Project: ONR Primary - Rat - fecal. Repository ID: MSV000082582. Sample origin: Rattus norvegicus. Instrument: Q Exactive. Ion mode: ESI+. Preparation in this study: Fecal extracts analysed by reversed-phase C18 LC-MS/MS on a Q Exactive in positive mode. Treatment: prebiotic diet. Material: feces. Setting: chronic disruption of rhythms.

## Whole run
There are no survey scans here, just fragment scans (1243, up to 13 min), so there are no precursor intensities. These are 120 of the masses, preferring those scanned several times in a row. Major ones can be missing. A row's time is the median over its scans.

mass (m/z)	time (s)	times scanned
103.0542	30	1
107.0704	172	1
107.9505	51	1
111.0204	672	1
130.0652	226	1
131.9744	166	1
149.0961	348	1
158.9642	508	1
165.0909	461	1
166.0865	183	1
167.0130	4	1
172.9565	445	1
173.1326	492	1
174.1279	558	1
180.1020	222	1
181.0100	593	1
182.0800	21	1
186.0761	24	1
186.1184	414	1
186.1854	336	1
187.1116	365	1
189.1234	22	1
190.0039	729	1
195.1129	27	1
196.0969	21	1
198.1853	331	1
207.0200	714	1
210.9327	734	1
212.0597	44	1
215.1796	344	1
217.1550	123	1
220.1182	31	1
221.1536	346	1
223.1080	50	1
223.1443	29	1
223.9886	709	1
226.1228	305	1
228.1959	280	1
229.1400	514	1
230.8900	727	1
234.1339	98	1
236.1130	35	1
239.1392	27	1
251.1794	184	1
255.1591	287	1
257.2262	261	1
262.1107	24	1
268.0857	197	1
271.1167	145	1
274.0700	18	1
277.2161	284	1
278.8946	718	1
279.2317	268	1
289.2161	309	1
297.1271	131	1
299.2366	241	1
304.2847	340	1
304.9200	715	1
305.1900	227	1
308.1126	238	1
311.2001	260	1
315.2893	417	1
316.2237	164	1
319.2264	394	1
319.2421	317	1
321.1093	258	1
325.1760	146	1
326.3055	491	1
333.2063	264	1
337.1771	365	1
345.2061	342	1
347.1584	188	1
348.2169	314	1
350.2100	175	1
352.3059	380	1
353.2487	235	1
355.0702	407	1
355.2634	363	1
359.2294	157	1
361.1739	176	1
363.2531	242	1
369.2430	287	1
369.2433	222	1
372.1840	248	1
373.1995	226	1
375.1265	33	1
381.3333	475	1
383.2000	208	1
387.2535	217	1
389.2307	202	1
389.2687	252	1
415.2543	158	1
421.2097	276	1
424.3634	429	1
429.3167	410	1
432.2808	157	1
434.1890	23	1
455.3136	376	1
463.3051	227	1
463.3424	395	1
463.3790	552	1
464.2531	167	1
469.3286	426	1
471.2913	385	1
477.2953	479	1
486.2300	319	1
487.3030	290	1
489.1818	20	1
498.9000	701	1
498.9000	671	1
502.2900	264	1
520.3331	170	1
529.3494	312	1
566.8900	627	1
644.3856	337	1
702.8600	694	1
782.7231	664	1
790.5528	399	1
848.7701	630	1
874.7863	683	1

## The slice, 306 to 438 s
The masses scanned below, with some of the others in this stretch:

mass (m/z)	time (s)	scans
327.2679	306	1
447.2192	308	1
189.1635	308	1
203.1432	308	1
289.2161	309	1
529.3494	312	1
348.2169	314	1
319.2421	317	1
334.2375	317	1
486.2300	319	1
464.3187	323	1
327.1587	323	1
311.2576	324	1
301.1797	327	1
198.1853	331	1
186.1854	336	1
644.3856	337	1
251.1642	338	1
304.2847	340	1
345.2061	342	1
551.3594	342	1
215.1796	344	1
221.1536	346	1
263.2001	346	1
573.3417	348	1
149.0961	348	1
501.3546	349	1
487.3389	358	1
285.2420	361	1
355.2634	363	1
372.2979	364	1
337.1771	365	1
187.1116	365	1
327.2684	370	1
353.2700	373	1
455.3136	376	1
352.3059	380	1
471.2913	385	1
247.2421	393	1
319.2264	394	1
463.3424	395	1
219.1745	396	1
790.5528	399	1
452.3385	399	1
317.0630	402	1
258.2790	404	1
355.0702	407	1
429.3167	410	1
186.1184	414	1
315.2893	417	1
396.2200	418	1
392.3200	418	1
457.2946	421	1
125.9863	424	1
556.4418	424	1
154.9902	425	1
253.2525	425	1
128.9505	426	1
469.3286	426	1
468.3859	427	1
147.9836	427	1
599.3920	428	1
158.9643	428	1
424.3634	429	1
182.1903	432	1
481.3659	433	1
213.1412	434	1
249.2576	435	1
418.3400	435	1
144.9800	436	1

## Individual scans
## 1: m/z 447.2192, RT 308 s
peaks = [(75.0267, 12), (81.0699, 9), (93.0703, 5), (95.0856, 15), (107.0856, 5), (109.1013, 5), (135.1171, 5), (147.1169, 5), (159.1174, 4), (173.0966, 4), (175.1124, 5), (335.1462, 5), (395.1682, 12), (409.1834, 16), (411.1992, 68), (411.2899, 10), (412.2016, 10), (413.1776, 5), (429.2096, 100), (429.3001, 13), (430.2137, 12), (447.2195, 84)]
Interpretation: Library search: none. Candidate ion formulas, none certain: C25H35O5S+ 0.41; C19H36NaO10+ 0.33; C26H28FN4O2+ 0.16. Neutral losses: H2O to 429.2096, 2 H2O to 411.1992. Fragments with one fitting formula: 95.0856 C7H11+, 93.0703 C7H9+, 81.0699 C6H9+.

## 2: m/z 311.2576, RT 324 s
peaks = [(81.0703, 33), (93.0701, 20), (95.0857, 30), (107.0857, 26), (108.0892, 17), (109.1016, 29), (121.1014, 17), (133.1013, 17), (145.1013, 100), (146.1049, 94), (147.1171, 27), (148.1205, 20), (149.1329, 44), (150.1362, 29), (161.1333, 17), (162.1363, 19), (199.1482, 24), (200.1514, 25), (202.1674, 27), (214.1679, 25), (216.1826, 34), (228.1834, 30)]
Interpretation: Ion C19H35O3+, likely [M+H]+ of C19H34O3; structure open. Estimated probability 0.75.
Peak assignments:
- 81.0703: C6H9+
- 93.0701: C7H9+
- 95.0857: C7H11+
- 107.0857: C8H11+
- 109.1016: C8H13+
- 121.1014: C9H13+
- 133.1013: C10H13+
- 145.1013: C11H13+
- 147.1171: C11H15+
- 149.1329: C11H17+
- 161.1333: C12H17+

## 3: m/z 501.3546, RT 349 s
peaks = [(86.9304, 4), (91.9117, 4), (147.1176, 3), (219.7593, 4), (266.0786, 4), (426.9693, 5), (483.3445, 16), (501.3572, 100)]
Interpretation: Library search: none. Candidate ion formulas, none certain: C26H49N2O7+ 0.33. Neutral losses: H2O to 483.3445. Fragments with one fitting formula: 147.1176 C11H15+.

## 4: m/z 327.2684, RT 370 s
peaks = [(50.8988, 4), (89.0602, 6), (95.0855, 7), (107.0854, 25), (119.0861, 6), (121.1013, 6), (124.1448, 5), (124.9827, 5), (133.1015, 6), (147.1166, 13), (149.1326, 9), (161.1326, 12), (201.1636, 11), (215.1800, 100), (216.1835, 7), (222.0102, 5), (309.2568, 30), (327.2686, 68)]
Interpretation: Ion formula C23H35O+; adduct and structure open. A better scan would help confirm this. Estimated probability 0.95.
Peak assignments:
- 95.0855: C7H11+
- 107.0854: C8H11+
- 119.0861: C9H11+
- 121.1013: C9H13+
- 133.1015: C10H13+
- 147.1166: C11H15+
- 149.1326: C11H17+
- 161.1326: C12H17+
- 201.1636: C15H21+
- 215.1800: C16H23+
- 309.2568: C23H33+
- 327.2686: C23H35O+ (precursor)

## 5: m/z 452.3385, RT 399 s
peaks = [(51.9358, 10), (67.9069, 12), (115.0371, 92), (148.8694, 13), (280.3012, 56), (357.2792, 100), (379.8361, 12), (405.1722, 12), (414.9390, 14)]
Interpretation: Tentative composition C26H46NO5+. Another ion of the same compound would help confirm this. Much of the strong signal is not assigned to this ion.

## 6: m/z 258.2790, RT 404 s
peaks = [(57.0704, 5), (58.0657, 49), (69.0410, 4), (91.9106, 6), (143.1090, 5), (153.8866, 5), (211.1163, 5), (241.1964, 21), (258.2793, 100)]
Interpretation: Tentative composition C16H36NO+. Estimated probability 0.88.
Peak assignments:
- 57.0704: C4H9+
- 58.0657: C3H8N+
- 258.2793: C16H36NO+ (precursor)

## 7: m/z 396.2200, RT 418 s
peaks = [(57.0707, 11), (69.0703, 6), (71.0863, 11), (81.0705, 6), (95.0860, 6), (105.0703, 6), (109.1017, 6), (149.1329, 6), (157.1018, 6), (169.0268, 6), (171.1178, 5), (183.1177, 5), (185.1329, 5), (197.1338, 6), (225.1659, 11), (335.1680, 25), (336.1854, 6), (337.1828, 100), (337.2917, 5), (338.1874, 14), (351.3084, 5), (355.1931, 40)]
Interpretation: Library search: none. No confident formula. Fragments with one fitting formula: 171.1178 C13H15+, 157.1018 C12H13+, 149.1329 C11H17+, 109.1017 C8H13+, 105.0703 C8H9+, 95.0860 C7H11+, 81.0705 C6H9+, 71.0863 C5H11+, 69.0703 C5H9+, 57.0707 C4H9+.

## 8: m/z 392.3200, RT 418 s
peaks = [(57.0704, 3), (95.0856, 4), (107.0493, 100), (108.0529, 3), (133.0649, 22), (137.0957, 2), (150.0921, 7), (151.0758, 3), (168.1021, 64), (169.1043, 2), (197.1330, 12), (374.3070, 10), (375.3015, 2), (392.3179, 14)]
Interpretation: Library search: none. Candidate ion formulas, none certain: C21H46NO3S+ 0.19. Fragments with one fitting formula: 150.0921 C9H12NO+, 107.0493 C7H7O+.

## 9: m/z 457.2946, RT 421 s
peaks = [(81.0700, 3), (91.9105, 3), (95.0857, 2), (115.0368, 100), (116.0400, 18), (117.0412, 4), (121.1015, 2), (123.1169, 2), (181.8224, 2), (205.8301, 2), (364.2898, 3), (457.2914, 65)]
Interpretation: Tentative composition C28H41O5+. A better scan would help confirm this.

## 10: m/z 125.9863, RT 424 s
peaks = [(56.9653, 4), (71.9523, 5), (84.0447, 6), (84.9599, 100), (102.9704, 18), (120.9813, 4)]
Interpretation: Reads as calcium adduct ion (CaC3H4NO2+). Estimated probability 0.65.

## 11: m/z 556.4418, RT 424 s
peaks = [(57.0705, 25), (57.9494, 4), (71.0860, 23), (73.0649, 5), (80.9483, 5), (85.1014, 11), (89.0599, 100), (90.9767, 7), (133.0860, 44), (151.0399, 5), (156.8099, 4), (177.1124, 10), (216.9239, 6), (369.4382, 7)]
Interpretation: [M+NH4]+ of C28H58O9; probably Octaethylene glycol monododecyl ether, CCCCCCCCCCCCOCCOCCOCCOCCOCCOCCOCCOCCO or a near isomer. Estimated probability 0.73.
Peak assignments:
- 57.0705: C4H9+
- 71.0860: C5H11+
- 73.0649: C4H9O+
- 85.1014: C6H13+
- 89.0599: C4H9O2+
- 133.0860: C6H13O3+
- 151.0399: C8H7O3+
- 177.1124: C8H17O4+

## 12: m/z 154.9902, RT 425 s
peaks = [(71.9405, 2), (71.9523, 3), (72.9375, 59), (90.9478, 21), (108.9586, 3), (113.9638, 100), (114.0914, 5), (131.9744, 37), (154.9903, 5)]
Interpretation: Reads as inorganic or metal-containing ion. Estimated probability 0.80.

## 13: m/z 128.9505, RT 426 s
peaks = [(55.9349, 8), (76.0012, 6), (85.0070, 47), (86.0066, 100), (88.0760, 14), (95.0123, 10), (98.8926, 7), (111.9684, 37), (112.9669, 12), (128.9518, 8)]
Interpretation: Reads as inorganic or metal-containing ion. A better scan would help confirm this. Estimated probability 0.77.

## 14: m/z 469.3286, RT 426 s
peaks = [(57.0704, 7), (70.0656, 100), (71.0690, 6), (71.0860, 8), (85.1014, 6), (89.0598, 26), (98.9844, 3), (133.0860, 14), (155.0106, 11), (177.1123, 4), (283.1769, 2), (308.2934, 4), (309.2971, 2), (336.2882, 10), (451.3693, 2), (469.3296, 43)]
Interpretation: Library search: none. No confident formula. Fragments with one fitting formula: 89.0598 C4H9O2+, 85.1014 C6H13+, 71.0860 C5H11+, 70.0656 C4H8N+, 57.0704 C4H9+.

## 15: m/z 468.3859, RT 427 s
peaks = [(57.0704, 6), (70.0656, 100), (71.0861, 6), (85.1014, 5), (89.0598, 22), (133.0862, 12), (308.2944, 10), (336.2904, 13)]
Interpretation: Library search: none. No confident formula. Fragments with one fitting formula: 133.0862 C6H13O3+, 89.0598 C4H9O2+, 85.1014 C6H13+, 71.0861 C5H11+, 70.0656 C4H8N+, 57.0704 C4H9+.

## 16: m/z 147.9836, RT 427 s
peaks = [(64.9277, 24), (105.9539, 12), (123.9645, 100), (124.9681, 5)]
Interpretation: Reads as inorganic or metal-containing ion. Estimated probability 0.80.

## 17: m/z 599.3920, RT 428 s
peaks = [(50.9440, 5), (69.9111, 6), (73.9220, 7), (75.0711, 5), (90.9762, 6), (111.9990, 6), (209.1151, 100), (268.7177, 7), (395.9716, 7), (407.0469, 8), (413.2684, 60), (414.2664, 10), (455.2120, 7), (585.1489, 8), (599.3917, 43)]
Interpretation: Ion C34H56NaO7+, likely [M+Na]+ of C34H56O7; structure open. Estimated probability 0.89. Likely class: Steroids and steroid derivatives. A better scan would help confirm this.
Peak assignments:
- 209.1151: C10H18NaO3+
- 599.3917: C34H56NaO7+ (precursor)

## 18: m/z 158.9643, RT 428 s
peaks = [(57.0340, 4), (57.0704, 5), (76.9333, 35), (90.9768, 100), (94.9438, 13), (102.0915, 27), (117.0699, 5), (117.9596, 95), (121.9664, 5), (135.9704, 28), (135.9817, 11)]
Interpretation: Reads as salt cluster ion. Estimated probability 0.80.

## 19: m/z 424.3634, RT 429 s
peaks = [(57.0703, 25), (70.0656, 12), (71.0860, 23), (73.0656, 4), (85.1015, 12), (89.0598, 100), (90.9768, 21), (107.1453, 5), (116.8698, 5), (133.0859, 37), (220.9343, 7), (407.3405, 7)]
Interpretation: [M+NH4]+ of C22H46O6; a weak lead is Laureth-5, CCCCCCCCCCCCOCCOCCOCCOCCOCCO or something close to it. Estimated probability 0.66. Likely class: Organooxygen compounds.
Peak assignments:
- 57.0703: C4H9+
- 71.0860: C5H11+
- 73.0656: C4H9O+
- 85.1015: C6H13+

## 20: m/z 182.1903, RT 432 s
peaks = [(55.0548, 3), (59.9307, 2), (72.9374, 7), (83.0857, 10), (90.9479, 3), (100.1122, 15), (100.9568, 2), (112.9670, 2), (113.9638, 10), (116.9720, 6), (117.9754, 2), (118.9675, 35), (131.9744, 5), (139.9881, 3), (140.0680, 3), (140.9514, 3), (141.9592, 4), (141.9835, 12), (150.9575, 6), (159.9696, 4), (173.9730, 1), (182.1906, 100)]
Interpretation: Ion formula C12H24N+; adduct and structure open.

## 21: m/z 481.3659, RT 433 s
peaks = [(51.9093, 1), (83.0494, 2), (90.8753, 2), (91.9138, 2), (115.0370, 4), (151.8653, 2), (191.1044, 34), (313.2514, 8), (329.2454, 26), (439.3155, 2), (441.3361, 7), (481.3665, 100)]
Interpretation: Tentative composition C30H50NaO3+. Estimated probability 0.71.
Peak assignments:
- 83.0494: C5H7O+
- 115.0370: C3H8NaO3+
- 191.1044: C10H16NaO2+
- 313.2514: C20H34NaO+
- 329.2454: C20H34NaO2+
- 481.3665: C30H50NaO3+ (precursor)

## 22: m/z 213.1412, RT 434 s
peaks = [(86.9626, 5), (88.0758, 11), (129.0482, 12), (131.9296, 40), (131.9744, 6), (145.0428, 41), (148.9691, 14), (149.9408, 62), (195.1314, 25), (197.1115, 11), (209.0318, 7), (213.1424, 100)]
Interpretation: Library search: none. No confident formula. Neutral losses: H2O to 195.1314.

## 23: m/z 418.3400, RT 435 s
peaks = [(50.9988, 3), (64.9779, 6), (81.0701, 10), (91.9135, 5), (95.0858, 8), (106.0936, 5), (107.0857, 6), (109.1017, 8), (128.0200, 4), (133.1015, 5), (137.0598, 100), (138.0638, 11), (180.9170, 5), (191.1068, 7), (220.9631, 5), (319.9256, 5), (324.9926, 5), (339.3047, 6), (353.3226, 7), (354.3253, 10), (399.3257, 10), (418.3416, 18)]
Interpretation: Tentative composition C27H45O3+. The selected precursor is its M+1 isotope peak. Estimated probability 0.57.

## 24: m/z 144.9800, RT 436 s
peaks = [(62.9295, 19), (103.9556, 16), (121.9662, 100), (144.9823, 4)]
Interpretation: Reads as inorganic or metal-containing ion. A better scan would help confirm this. Estimated probability 0.78.

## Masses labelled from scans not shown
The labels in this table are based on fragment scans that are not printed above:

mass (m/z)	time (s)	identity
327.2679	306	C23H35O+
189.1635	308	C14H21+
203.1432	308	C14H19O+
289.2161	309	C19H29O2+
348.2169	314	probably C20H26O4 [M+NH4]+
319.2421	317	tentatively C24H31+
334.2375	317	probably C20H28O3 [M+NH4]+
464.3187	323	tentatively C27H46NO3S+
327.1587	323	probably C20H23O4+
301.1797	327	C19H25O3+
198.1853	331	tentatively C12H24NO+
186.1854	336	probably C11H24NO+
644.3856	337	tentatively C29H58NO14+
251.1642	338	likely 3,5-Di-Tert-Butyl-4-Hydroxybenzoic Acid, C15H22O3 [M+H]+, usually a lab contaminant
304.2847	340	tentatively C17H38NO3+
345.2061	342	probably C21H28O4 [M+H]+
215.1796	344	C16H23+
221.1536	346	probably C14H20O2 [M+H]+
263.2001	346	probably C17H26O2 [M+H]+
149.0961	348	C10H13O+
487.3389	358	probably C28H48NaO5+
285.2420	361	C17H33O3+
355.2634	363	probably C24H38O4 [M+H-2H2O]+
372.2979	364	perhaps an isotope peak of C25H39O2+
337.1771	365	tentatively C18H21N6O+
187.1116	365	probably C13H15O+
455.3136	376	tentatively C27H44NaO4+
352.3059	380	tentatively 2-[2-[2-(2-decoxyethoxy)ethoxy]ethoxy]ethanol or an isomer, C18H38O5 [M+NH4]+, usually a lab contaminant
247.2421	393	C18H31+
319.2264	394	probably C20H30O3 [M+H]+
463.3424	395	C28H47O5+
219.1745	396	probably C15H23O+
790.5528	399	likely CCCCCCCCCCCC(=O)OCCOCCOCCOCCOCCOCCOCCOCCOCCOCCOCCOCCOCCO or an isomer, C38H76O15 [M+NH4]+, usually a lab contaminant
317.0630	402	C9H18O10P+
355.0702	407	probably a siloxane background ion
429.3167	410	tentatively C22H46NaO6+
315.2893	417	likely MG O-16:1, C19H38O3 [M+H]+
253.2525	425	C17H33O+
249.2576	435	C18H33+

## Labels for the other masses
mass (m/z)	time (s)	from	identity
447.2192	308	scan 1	unknown
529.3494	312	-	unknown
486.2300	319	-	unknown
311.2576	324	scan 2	probably C19H34O3 [M+H]+
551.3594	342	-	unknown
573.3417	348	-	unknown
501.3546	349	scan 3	unknown
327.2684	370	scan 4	probably C23H35O+
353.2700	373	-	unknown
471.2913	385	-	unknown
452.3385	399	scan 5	tentatively C26H46NO5+ (the spectrum may be mixed)
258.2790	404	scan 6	tentatively C16H36NO+
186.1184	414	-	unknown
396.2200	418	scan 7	unknown
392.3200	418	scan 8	unknown
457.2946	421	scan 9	tentatively C28H41O5+
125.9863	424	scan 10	probably a calcium adduct ion
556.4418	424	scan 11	likely Octaethylene glycol monododecyl ether or an isomer, C28H58O9 [M+NH4]+, usually a lab contaminant
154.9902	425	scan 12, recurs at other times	probably an inorganic or metal-containing ion (perhaps background, or a peak's tail)
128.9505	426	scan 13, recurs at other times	probably an inorganic or metal-containing ion (perhaps background, or a peak's tail)
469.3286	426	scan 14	unknown
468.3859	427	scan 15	unknown
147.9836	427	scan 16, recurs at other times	probably an inorganic or metal-containing ion (perhaps background, or a peak's tail)
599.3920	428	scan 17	probably C34H56O7 [M+Na]+
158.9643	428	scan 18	probably a salt cluster ion
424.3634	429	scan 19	tentatively Laureth-5 or an isomer, C22H46O6 [M+NH4]+, usually a lab contaminant
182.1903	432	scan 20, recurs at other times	probably C12H24N+ (perhaps background, or a peak's tail)
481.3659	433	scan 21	tentatively C30H50NaO3+
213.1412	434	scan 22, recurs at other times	unknown (perhaps background, or a peak's tail)
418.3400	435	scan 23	perhaps an isotope peak of C27H45O3+
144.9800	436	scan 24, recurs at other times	probably an inorganic or metal-containing ion (perhaps background, or a peak's tail)